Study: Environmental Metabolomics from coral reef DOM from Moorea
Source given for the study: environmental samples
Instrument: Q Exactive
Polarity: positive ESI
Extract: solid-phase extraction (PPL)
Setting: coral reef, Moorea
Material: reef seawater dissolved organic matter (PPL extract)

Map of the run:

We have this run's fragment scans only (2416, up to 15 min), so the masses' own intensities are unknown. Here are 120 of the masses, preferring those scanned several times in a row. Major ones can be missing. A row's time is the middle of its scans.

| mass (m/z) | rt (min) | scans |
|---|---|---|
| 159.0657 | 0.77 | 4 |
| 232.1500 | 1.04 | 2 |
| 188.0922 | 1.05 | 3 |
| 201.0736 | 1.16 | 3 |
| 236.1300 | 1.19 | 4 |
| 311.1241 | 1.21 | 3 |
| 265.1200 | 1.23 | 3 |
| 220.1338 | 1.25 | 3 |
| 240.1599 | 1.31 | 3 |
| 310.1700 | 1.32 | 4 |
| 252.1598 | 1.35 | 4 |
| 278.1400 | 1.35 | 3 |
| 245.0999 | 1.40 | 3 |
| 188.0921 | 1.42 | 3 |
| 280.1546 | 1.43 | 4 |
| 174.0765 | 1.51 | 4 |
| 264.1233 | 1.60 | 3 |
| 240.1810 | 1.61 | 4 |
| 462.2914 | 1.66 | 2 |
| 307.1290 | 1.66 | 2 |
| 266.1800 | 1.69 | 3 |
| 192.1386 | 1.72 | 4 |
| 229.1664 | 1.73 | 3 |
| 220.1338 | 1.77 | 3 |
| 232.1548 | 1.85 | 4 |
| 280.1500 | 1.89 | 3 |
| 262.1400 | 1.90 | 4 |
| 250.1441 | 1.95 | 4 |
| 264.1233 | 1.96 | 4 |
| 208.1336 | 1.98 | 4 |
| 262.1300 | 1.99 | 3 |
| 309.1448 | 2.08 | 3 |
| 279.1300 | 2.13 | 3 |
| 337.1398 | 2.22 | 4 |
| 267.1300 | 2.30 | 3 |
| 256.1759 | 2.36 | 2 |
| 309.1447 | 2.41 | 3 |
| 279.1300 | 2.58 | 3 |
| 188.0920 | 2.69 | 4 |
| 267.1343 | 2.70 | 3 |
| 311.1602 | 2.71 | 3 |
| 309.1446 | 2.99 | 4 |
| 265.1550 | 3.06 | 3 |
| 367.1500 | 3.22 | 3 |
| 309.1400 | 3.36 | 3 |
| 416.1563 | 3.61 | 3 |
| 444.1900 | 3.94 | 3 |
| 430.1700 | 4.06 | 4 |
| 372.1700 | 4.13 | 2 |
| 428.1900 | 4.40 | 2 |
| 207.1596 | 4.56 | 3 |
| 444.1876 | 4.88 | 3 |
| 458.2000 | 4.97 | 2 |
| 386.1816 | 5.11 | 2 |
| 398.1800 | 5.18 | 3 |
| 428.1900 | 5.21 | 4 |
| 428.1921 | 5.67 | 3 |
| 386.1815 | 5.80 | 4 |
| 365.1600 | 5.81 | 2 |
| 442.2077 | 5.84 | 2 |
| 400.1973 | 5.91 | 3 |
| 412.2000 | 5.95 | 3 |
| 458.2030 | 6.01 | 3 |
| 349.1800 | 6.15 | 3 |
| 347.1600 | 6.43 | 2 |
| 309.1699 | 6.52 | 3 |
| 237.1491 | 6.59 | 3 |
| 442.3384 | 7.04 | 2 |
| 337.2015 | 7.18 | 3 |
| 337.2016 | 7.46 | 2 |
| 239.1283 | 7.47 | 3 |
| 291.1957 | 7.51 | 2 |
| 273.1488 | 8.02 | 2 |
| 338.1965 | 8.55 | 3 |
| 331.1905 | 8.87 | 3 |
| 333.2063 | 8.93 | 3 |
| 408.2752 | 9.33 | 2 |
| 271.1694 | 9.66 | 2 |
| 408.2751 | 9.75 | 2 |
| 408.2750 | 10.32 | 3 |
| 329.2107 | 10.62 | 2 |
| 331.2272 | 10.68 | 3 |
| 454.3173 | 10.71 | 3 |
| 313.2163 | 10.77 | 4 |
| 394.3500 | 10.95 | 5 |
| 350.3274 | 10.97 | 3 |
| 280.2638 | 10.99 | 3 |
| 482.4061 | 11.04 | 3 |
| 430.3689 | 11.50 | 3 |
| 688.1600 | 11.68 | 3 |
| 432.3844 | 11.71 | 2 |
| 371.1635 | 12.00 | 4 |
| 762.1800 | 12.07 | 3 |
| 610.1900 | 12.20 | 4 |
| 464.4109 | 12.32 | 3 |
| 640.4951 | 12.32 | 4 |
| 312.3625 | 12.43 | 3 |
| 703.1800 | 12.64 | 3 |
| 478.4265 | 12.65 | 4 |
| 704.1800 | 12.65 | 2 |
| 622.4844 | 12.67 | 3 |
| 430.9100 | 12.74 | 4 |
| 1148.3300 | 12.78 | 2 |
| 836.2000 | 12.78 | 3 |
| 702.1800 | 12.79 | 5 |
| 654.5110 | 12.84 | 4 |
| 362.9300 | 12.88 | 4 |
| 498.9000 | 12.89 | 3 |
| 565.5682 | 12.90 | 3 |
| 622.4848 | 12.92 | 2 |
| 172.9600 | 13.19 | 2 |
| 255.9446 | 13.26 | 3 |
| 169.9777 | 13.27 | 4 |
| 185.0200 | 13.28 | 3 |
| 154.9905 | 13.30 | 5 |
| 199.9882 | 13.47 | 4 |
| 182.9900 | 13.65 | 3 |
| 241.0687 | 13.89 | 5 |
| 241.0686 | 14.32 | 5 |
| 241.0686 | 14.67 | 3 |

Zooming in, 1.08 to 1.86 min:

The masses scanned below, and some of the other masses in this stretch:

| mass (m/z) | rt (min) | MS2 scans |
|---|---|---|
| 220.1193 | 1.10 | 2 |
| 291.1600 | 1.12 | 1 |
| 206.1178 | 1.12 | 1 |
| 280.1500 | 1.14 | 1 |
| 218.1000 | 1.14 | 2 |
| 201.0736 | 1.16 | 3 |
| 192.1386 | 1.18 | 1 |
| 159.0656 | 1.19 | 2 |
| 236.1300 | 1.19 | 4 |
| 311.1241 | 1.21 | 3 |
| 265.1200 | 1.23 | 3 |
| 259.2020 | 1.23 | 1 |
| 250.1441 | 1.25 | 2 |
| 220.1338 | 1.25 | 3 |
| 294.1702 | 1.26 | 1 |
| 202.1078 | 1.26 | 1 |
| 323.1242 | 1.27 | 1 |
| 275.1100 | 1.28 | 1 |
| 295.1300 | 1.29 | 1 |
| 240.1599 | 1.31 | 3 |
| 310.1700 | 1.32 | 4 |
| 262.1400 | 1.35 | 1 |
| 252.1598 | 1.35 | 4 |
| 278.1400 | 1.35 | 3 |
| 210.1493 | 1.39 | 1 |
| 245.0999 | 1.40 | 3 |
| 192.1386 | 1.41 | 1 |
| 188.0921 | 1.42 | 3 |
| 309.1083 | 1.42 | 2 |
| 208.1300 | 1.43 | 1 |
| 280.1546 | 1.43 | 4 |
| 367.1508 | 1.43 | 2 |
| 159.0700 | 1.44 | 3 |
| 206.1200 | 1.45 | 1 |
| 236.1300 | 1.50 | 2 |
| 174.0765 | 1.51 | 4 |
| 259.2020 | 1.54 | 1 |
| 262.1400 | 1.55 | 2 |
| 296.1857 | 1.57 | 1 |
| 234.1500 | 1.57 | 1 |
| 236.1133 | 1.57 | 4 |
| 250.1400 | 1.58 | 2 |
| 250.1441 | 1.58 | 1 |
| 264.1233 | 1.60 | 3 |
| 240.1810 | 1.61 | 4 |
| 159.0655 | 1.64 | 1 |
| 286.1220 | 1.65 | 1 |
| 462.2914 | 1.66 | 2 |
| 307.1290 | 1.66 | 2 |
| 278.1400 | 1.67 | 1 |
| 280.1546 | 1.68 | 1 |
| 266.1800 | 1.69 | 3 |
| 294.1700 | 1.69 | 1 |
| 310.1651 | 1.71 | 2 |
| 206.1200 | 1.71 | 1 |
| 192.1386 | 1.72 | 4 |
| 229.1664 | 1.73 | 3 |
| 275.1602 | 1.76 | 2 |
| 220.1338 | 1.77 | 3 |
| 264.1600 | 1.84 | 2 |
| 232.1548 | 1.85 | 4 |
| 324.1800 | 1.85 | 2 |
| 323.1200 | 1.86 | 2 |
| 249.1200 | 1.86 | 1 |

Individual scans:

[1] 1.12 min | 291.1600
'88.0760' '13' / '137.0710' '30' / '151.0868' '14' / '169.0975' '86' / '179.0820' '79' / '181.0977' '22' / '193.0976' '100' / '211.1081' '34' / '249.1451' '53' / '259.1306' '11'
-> Ion formula probably C17H23O4+. This spectrum alone may not be enough to confirm it. Some main peaks are unassigned, so the spectrum may be mixed.

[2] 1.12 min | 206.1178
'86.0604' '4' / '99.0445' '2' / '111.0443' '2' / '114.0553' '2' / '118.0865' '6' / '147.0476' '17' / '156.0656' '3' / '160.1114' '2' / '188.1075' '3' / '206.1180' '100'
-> Composition C12H16NO2+; not identified further.

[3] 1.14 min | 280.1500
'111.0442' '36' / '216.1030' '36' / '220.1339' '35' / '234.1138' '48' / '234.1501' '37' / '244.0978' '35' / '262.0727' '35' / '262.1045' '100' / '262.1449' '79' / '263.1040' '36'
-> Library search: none. No formula scored well.

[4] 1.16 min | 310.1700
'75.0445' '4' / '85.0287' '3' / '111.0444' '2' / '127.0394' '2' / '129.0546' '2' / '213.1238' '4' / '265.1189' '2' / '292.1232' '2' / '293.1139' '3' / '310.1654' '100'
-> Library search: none. No formula scored well. Small ions: 85.0287 C4H5O2+, 75.0445 C3H7O2+.

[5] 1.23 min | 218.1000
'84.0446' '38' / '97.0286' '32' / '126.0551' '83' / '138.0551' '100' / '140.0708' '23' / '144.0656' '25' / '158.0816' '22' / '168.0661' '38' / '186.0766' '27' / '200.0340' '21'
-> Fragments: 168.0661 C8H10NO3+, 138.0551 C7H8NO2+, 126.0551 C6H8NO2+, 84.0446 C4H6NO+. C9H16NO5+; most likely C9H15NO5 as [M+H]+. No structure assigned. (p = 0.76)

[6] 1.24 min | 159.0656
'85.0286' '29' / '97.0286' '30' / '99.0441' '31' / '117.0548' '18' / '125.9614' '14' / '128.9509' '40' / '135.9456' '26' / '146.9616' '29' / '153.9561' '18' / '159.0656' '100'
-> Fragment formulas: 117.0548 C5H9O3+, 99.0441 C5H7O2+, 97.0286 C5H5O2+, 85.0286 C4H5O2+. Composition C7H11O4+; not identified further. Possibly formed in the source.

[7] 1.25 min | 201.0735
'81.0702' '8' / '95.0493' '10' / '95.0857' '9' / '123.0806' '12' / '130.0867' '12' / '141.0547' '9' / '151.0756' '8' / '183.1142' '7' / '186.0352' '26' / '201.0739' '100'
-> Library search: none. No formula scored well.

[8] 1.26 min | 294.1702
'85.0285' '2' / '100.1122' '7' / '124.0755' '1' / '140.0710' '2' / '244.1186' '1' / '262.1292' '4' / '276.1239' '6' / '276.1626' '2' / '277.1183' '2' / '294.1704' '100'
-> Fragment formulas: 140.0710 C7H10NO2+, 100.1122 C6H14N+. Ion formula probably C16H24NO4+. (p = 0.71)

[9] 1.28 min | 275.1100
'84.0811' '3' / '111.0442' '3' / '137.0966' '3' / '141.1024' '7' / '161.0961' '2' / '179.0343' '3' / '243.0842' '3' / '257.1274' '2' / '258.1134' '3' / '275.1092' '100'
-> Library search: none. No formula scored well. Precursor loses CH4O to 243.0842. Small ions: 141.1024 C7H13N2O+, 137.0966 C9H13O+, 111.0442 C6H7O2+, 84.0811 C5H10N+.

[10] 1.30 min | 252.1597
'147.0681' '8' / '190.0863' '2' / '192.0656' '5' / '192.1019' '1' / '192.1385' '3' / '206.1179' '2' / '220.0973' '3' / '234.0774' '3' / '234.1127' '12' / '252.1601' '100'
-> Assigned ions: 206.1179 C12H16NO2+, 192.1385 C12H18NO+. Ion formula probably C14H22NO3+.

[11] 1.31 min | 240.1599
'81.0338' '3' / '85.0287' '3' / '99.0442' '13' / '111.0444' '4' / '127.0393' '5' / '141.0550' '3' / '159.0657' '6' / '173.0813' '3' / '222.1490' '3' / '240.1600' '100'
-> Fragments: 127.0393 C6H7O3+, 111.0444 C6H7O2+, 99.0442 C5H7O2+, 81.0338 C5H5O+. C13H22NO3+; most likely C13H21NO3 as [M+H]+. No structure assigned. (p = 0.77)

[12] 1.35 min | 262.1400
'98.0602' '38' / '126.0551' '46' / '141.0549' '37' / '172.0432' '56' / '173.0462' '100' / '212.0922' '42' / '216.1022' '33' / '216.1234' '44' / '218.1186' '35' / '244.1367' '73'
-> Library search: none. No formula scored well. Small ions: 141.0549 C7H9O3+, 126.0551 C6H8NO2+, 98.0602 C5H8NO+.

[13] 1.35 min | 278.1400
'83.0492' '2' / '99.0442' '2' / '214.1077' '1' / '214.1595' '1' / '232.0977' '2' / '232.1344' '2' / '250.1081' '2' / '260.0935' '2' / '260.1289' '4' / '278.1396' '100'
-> Assigned product ions: 260.1289 C15H18NO3+, 232.0977 C13H14NO3+. Ion formula probably C15H20NO4+. (p = 0.81)

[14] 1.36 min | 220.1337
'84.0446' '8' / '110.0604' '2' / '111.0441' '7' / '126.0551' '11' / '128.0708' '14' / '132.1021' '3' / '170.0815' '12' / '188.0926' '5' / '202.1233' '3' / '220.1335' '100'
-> Peaks explained: 128.0708 C6H10NO2+, 126.0551 C6H8NO2+, 84.0446 C4H6NO+. C13H18NO2+; most likely C13H17NO2 as [M+H]+. No structure assigned. (p = 0.79)

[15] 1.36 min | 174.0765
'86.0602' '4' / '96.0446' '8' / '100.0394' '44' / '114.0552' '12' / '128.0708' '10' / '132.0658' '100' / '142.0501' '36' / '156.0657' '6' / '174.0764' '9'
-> Fragments: 142.0501 C6H8NO3+, 132.0658 C5H10NO3+, 100.0394 C4H6NO2+. C7H12NO4+; most likely C7H11NO4 as [M+H]+. No structure assigned. (p = 0.90)

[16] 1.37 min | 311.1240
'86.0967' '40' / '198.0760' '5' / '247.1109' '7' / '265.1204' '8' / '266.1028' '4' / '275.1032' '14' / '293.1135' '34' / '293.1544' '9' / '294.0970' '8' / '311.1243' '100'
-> Fragments: 294.0970 C14H16NO6+, 293.1135 C14H17N2O5+, 275.1032 C14H15N2O4+, 86.0967 C5H12N+. C14H19N2O6+; most likely C14H18N2O6 as [M+H]+. No structure assigned. (p = 0.83)

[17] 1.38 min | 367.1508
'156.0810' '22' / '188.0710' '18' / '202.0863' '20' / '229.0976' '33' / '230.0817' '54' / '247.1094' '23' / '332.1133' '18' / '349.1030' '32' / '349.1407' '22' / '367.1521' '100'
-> Assigned product ions: 349.1407 C17H21N2O6+, 230.0817 C13H12NO3+, 229.0976 C13H13N2O2+. Likely Tryptophan 2-C-mannoside, NC(Cc1c(C2OC(CO)C(O)C(O)C2O)[nH]c2ccccc12)C(=O)O or a close isomer (C17H22N2O7, [M+H]+). (p = 0.77).
Chance of each structure for C17H22N2O7 [M+H]+:
Tryptophan 2-C-mannoside, NC(Cc1c(C2OC(CO)C(O)C(O)C2O)[nH]c2ccccc12)C(=O)O, p=0.22
O=C(O)C1Cc2c([nH]c3ccccc23)C(C(O)C(O)C(O)C(O)CO)N1, p=0.04
not listed, p=0.74

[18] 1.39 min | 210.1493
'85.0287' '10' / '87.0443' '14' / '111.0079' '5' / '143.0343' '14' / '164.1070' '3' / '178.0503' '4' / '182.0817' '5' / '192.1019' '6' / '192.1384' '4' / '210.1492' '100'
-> Assigned product ions: 87.0443 C4H7O2+, 85.0287 C4H5O2+. Composition C12H20NO2+; not identified further. (p = 1.00)

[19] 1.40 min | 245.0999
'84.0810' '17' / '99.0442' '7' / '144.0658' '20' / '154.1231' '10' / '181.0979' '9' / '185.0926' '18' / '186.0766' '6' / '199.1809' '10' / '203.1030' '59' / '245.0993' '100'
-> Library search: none. No formula scored well. Small ions: 84.0810 C5H10N+.

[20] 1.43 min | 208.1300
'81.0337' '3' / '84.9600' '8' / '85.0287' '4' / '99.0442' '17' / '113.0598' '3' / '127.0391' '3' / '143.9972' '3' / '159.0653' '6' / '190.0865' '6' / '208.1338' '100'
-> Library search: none. No formula scored well. Small ions: 113.0598 C6H9O2+, 99.0442 C5H7O2+, 85.0287 C4H5O2+.

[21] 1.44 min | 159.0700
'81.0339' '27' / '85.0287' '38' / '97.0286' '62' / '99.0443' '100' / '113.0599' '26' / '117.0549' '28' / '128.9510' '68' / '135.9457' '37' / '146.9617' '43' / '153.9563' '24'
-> Likely inorganic or metal-containing ion. A better scan would help confirm this. (p = 0.78)

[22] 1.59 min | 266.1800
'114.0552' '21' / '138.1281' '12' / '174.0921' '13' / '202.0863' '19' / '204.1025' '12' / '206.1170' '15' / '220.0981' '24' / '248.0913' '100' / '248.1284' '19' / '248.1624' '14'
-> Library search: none. No formula scored well.

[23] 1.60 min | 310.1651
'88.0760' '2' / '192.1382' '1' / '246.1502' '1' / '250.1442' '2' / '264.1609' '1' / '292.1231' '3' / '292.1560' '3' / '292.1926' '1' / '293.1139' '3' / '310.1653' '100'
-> Composition C16H24NO5+; not identified further. Another ion of the same compound would help confirm this. (p = 0.96)

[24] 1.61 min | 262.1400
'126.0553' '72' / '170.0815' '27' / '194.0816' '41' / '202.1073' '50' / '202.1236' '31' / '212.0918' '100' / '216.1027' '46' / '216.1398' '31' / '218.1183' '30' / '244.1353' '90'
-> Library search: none. No formula scored well. Small ions: 170.0815 C8H12NO3+, 126.0553 C6H8NO2+.

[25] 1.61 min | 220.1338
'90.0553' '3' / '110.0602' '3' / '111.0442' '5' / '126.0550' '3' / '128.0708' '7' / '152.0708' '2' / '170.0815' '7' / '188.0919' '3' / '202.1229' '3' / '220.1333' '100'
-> Fragments: 202.1229 C13H16NO+, 128.0708 C6H10NO2+, 111.0442 C6H7O2+, 110.0602 C6H8NO+. C13H18NO2+; most likely C13H17NO2 as [M+H]+. No structure assigned. (p = 0.78)

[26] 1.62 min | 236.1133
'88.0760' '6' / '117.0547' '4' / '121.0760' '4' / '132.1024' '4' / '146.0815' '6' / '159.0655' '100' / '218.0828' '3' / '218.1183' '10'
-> Assigned product ions: 159.0655 C7H11O4+, 117.0547 C5H9O3+. Likely triacetin, CC(=O)OCC(COC(C)=O)OC(C)=O (C9H14O6, [M+NH4]+). (p = 0.80).
Chance of each structure for C9H14O6 [M+NH4]+:
triacetin, CC(=O)OCC(COC(C)=O)OC(C)=O, p=0.80
1,1-diacetyloxypropan-2-yl acetate, CC(=O)OC(C)C(OC(C)=O)OC(C)=O, p=0.04
not listed, p=0.16

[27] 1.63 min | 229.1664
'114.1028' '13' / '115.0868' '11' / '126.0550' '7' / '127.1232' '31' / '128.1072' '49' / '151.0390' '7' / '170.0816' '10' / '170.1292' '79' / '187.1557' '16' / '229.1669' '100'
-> Assigned ions: 187.1557 C8H19N4O+, 170.1292 C8H16N3O+, 128.1072 C7H14NO+, 127.1232 C7H15N2+, 115.0868 C5H11N2O+, 114.1028 C5H12N3+. C10H21N4O2+; most likely C10H20N4O2 as [M+H]+. No structure assigned. (p = 0.86)

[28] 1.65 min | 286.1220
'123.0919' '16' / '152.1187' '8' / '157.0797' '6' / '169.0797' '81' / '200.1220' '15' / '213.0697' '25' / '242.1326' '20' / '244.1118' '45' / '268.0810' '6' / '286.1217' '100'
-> Peaks explained: 244.1118 C10H18N3O2S+, 213.0697 C9H13N2O2S+, 169.0797 C8H13N2S+. C12H20N3O3S+; most likely C12H19N3O3S as [M+H]+. No structure assigned. (p = 0.80).
Chance of each structure for C12H19N3O3S [M+H]+:
CSc1c(CC(C(=O)[O-])N(C)C(C)=O)[n+](C)cn1C (in silico), p=0.20
not listed, p=0.80

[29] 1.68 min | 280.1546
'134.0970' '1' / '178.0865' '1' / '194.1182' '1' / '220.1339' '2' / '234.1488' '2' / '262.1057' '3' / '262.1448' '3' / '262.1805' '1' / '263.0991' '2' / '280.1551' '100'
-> Fragments: 262.1448 C15H20NO3+, 234.1488 C14H20NO2+, 220.1339 C13H18NO2+, 194.1182 C11H16NO2+, 178.0865 C10H12NO2+, 134.0970 C9H12N+. Composition C15H22NO4+; not identified further. (p = 0.99)

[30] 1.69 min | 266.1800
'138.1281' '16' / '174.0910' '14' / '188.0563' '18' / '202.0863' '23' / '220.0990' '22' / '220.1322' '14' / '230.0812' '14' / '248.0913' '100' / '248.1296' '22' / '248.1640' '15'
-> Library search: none. No formula scored well.

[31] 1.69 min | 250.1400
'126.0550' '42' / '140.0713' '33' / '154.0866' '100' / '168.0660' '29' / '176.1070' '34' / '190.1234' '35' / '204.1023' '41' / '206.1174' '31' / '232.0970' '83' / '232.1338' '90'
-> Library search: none. No formula scored well. Small ions: 154.0866 C8H12NO2+, 126.0550 C6H8NO2+.

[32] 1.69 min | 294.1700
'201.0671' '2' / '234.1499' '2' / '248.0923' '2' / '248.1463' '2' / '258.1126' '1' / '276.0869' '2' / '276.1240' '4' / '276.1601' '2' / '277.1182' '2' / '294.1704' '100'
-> Fragment formulas: 276.1601 C16H22NO3+, 234.1499 C14H20NO2+. Ion formula probably C16H24NO4+.

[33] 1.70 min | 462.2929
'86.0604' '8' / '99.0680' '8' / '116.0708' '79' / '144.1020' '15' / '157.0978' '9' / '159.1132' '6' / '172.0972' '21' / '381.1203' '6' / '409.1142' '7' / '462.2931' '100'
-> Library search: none. No formula scored well. Small ions: 172.0972 C8H14NO3+, 157.0978 C7H13N2O2+, 144.1020 C7H14NO2+, 116.0708 C5H10NO2+, 86.0604 C4H8NO+.

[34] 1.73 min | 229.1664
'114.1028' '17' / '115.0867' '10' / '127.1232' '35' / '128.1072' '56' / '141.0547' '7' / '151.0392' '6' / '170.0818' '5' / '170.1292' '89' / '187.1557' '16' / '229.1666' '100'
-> Peaks explained: 170.1292 C8H16N3O+, 128.1072 C7H14NO+, 127.1232 C7H15N2+, 114.1028 C5H12N3+. C10H21N4O2+; most likely C10H20N4O2 as [M+H]+. No structure assigned. (p = 0.86)

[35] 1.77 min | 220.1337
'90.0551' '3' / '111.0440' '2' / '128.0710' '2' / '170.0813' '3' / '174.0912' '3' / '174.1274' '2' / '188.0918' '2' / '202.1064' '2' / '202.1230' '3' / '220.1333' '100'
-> Assigned product ions: 202.1230 C13H16NO+, 174.1274 C12H16N+, 174.0912 C11H12NO+, 90.0551 C3H8NO2+. C13H18NO2+; most likely C13H17NO2 as [M+H]+. No structure assigned. (p = 0.79)

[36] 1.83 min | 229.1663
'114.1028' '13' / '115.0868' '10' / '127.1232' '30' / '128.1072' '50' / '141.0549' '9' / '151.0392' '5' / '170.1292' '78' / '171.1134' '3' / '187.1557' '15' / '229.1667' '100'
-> Fragment formulas: 187.1557 C8H19N4O+, 170.1292 C8H16N3O+, 128.1072 C7H14NO+, 127.1232 C7H15N2+. C10H21N4O2+; most likely C10H20N4O2 as [M+H]+. No structure assigned. (p = 0.86)

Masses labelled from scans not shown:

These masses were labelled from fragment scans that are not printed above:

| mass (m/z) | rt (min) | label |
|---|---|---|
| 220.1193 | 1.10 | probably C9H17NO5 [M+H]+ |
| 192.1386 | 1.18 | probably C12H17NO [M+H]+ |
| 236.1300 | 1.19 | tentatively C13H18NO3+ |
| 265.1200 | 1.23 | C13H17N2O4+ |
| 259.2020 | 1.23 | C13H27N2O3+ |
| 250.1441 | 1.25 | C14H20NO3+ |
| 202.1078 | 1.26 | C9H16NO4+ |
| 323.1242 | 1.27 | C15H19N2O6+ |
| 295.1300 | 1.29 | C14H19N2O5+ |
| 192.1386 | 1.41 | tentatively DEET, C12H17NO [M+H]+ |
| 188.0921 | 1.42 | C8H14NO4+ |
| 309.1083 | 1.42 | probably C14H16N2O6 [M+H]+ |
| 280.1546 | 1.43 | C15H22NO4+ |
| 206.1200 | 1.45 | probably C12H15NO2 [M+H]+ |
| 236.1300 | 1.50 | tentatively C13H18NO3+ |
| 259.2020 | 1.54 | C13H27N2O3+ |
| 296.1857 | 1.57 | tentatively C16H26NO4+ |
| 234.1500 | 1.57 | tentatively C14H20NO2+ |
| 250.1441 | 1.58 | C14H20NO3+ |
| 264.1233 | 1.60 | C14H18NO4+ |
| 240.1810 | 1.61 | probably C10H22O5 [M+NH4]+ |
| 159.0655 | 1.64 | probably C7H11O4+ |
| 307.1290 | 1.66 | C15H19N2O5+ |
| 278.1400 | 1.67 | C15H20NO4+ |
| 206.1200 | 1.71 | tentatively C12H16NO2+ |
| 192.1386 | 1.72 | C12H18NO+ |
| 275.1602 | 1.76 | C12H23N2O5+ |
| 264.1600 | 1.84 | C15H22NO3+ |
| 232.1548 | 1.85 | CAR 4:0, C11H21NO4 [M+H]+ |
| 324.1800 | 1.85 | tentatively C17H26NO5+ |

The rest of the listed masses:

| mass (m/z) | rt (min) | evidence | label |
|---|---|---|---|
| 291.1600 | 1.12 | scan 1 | tentatively C17H23O4+ (the spectrum may be mixed) |
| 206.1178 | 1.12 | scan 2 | probably C12H16NO2+ |
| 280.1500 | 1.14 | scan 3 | unlabelled |
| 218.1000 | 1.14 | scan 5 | probably C9H15NO5 [M+H]+ |
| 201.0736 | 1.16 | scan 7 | unlabelled |
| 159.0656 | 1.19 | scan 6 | probably C7H11O4+ |
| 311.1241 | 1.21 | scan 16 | probably C14H18N2O6 [M+H]+ |
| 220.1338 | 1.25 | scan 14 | probably C13H17NO2 [M+H]+ |
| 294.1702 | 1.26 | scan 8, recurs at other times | tentatively C16H24NO4+ (perhaps background, or a peak's tail) |
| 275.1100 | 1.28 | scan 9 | unlabelled |
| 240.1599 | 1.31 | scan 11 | probably C13H21NO3 [M+H]+ |
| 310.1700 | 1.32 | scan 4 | unlabelled |
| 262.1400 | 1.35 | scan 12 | unlabelled |
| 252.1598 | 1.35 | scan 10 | tentatively C14H22NO3+ |
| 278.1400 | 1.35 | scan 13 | tentatively C15H20NO4+ |
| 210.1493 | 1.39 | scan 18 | C12H20NO2+ |
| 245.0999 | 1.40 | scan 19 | unlabelled |
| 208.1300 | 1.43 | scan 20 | unlabelled |
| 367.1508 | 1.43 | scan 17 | likely Tryptophan 2-C-mannoside or an isomer, C17H22N2O7 [M+H]+ |
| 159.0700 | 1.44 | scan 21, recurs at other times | probably an inorganic or metal-containing ion (perhaps background, or a peak's tail) |
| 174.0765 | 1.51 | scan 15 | probably C7H11NO4 [M+H]+ |
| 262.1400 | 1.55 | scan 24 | unlabelled |
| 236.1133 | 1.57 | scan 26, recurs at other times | likely triacetin, C9H14O6 [M+NH4]+ (perhaps background, or a peak's tail) |
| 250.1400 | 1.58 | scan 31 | unlabelled |
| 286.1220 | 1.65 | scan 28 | probably C12H19N3O3S [M+H]+ |
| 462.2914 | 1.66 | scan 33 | unlabelled |
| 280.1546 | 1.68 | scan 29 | C15H22NO4+ |
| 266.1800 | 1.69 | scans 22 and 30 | unlabelled |
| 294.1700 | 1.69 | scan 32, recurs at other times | tentatively C16H24NO4+ (perhaps background, or a peak's tail) |
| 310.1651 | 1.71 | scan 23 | probably C16H24NO5+ |
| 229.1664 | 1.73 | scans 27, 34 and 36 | probably C10H20N4O2 [M+H]+ |
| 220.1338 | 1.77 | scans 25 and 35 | probably C13H17NO2 [M+H]+ |
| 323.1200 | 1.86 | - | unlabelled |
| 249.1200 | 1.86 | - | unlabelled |